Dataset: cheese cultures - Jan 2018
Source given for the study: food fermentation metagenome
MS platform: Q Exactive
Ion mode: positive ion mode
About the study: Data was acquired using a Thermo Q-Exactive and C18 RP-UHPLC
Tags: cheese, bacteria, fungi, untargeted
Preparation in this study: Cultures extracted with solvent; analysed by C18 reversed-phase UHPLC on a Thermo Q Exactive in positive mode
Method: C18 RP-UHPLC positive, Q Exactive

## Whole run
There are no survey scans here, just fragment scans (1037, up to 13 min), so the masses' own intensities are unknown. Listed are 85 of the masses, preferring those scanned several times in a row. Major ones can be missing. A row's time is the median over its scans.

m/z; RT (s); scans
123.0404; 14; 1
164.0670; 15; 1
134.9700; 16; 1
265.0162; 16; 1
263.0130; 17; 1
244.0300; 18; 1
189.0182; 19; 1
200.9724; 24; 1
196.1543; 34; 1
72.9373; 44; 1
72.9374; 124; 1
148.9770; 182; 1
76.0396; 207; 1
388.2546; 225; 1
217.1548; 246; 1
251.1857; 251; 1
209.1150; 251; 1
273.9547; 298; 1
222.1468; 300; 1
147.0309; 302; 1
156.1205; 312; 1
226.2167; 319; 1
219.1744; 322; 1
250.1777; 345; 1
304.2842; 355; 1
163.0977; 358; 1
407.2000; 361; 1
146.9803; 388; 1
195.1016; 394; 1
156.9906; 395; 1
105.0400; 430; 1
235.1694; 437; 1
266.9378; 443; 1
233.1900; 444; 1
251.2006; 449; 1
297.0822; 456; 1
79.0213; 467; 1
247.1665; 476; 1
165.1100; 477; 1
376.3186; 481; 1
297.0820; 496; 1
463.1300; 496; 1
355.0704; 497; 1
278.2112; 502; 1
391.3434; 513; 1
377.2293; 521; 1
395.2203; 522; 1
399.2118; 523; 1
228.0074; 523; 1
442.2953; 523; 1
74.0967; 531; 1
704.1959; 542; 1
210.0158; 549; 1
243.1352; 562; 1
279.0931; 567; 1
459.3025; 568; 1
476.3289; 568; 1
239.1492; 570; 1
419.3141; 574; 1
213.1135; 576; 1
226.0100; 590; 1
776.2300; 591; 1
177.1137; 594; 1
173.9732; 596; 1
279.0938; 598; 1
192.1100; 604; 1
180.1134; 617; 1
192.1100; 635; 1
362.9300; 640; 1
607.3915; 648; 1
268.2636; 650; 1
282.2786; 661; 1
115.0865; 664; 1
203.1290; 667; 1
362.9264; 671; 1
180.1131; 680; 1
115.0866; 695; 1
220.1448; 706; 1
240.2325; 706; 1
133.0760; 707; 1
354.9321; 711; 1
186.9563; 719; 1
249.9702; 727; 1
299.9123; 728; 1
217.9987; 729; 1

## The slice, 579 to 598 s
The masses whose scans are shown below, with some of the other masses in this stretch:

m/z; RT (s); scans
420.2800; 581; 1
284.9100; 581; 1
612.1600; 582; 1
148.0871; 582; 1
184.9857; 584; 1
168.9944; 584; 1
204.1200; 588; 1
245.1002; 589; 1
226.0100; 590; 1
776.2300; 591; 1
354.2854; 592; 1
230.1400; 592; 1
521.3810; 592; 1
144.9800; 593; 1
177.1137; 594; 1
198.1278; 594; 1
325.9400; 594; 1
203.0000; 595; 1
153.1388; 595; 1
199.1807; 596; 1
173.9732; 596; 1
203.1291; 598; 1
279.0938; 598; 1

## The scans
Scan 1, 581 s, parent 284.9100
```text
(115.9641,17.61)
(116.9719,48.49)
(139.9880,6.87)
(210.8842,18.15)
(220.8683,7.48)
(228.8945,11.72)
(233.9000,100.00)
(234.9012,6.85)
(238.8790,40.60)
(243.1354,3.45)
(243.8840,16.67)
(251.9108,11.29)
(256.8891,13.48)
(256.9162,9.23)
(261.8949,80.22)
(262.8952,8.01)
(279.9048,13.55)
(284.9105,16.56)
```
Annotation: Likely inorganic or metal-containing ion. Confidence 0.80.

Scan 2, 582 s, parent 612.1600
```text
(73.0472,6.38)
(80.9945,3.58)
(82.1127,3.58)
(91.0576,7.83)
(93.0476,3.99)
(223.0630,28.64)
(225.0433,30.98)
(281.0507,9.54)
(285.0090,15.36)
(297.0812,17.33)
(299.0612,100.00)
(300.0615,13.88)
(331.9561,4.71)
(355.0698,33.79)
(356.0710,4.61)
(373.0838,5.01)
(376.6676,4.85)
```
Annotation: Likely siloxane background ion. Confidence 0.95.

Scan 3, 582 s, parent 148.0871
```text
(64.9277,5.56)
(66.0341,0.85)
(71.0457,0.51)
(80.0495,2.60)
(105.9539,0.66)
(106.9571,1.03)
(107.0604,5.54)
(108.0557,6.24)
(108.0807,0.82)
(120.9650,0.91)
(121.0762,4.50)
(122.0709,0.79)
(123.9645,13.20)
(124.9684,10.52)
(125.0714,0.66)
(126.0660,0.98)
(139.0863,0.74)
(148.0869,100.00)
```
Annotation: Best ion formula, uncertain: C8H10N3+.

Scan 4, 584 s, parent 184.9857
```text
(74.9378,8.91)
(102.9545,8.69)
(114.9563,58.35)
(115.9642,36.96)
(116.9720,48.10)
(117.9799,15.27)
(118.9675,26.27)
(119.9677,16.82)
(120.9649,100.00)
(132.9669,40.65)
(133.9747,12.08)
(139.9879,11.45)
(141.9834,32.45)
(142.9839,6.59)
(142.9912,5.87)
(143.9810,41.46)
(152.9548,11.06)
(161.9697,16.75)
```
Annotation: Likely inorganic or metal-containing ion. Confidence 0.80.

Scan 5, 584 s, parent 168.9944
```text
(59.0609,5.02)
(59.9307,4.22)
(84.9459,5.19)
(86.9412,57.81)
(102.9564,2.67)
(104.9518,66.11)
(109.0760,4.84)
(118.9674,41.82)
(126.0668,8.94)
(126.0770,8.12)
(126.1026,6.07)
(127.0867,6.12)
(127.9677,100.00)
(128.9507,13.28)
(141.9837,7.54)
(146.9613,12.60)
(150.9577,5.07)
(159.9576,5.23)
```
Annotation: Likely inorganic or metal-containing ion. Confidence 0.80.

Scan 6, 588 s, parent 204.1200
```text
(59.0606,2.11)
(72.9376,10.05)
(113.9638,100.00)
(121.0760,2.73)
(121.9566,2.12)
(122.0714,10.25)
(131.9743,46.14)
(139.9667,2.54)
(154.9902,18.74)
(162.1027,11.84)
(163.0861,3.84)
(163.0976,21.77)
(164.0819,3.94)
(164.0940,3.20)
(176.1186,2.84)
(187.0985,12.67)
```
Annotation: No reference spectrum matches. Formula: undetermined.

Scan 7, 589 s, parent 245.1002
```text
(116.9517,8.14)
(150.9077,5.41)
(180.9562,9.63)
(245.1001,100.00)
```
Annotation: Best ion formula, uncertain: C9H18NaO6+. Another ion of the same compound would help confirm this.

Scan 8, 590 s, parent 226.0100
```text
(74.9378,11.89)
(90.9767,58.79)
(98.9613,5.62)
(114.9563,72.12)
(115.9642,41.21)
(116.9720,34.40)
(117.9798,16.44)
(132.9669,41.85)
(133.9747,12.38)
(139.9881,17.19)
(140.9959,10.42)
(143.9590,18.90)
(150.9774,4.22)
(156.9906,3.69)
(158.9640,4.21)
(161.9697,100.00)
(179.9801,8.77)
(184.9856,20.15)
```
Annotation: Likely inorganic or metal-containing ion. Confidence 0.80.

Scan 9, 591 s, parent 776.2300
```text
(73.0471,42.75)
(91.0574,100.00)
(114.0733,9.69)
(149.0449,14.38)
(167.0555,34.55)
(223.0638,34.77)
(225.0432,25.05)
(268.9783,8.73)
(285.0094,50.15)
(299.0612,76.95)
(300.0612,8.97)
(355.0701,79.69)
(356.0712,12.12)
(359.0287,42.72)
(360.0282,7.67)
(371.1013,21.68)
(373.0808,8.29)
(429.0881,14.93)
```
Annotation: Likely siloxane background ion. Confidence 0.95.

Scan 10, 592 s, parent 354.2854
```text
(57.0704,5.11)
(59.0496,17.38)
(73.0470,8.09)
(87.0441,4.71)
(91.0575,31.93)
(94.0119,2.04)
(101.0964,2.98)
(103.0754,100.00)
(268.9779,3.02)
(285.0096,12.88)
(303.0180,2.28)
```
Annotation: C17H40NO6+; most likely C17H36O6 as [M+NH4]+. No structure assigned. Confidence 0.73. Likely class: Organooxygen compounds.
Assigned peaks: 57.0704 = C4H9+ | 59.0496 = C3H7O+ | 87.0441 = C4H7O2+ | 103.0754 = C5H11O2+
Chance of each structure for C17H36O6 [M+NH4]+: CCCCOCCOCCOCOCCOCCOCCCC: 0.21 | CCCCCCOCCOCCOCCOCCOCCOC: 0.07 | something else: 0.72

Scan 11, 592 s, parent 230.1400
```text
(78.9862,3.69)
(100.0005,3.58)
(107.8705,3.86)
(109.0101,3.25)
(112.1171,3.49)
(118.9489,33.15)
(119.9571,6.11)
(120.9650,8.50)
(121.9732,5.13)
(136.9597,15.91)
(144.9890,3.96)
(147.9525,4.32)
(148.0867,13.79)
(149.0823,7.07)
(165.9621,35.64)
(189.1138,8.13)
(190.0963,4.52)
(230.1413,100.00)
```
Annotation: Best ion formula, uncertain: C12H16N5+. Another ion of the same compound would help confirm this.

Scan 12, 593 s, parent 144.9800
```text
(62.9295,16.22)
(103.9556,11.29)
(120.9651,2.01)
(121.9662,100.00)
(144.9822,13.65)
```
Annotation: Likely inorganic or metal-containing ion. This scan alone may not settle the call. Confidence 0.62.

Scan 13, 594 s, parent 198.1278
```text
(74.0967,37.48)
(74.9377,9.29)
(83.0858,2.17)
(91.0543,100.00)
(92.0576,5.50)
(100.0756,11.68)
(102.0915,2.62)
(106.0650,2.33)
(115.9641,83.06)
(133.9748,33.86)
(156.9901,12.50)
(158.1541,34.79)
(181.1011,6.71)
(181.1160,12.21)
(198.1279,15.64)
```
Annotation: Ion formula C14H16N+; adduct and structure open. Much of the strong signal is not assigned to this ion.

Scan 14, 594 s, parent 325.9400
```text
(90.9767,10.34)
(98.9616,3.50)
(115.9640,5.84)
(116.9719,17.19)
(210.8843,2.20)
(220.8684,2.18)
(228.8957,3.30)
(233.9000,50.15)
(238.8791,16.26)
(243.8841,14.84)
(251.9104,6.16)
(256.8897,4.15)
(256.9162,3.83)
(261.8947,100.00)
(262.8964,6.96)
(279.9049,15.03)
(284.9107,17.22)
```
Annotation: Likely inorganic or metal-containing ion. Confidence 0.80.

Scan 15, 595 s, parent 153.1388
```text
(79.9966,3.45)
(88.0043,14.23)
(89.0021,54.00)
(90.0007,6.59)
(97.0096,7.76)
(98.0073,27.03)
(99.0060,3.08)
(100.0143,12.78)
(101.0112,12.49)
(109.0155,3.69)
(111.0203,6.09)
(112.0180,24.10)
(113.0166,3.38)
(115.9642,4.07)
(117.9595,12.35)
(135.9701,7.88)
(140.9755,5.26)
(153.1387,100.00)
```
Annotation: Ion formula C9H17N2+; adduct and structure open. Another ion of the same compound would help confirm this. Much of the strong signal is not assigned to this ion.

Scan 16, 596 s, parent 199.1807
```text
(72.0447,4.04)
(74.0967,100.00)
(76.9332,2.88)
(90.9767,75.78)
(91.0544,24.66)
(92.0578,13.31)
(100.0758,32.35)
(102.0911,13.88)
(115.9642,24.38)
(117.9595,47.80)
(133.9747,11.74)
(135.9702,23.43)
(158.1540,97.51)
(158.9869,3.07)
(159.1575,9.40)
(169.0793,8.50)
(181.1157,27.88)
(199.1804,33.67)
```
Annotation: Best ion formula, uncertain: C11H23N2O+. Confidence 0.61.
Assigned peaks: 72.0447 = C3H6NO+ | 74.0967 = C4H12N+ | 91.0544 = C7H7+ | 100.0758 = C5H10NO+ | 102.0911 = C5H12NO+ | 158.1540 = C9H20NO+ | 199.1804 = C11H23N2O+ precursor

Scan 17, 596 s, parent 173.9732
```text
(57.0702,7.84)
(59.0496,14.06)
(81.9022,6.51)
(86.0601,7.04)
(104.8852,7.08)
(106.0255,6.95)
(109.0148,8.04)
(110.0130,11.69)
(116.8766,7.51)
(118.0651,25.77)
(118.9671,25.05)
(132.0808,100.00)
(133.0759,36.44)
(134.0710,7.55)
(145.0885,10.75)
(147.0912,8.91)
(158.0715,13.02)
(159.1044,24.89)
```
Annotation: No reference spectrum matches. Formula: undetermined.

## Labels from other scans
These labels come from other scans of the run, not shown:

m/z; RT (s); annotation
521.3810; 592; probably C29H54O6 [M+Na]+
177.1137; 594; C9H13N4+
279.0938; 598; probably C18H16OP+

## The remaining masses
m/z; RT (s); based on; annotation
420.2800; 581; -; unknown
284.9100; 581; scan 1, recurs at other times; probably an inorganic or metal-containing ion (perhaps background, or a peak's tail)
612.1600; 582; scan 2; probably a siloxane background ion
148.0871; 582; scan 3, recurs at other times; tentatively C8H10N3+ (perhaps background, or a peak's tail)
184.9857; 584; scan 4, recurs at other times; probably an inorganic or metal-containing ion (perhaps background, or a peak's tail)
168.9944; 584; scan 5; probably an inorganic or metal-containing ion
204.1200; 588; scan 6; unknown
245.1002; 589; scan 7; tentatively C9H18NaO6+
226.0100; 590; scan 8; probably an inorganic or metal-containing ion
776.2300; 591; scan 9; probably a siloxane background ion
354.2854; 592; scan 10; probably C17H36O6 [M+NH4]+
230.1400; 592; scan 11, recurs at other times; tentatively C12H16N5+ (perhaps background, or a peak's tail)
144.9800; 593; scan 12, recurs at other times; probably an inorganic or metal-containing ion (perhaps background, or a peak's tail)
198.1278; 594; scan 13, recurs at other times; probably C14H16N+ (the spectrum may be mixed) (perhaps background, or a peak's tail)
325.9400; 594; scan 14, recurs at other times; probably an inorganic or metal-containing ion (perhaps background, or a peak's tail)
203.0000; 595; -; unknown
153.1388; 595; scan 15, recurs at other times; probably C9H17N2+ (the spectrum may be mixed) (perhaps background, or a peak's tail)
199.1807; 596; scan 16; tentatively C11H23N2O+
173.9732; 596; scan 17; unknown
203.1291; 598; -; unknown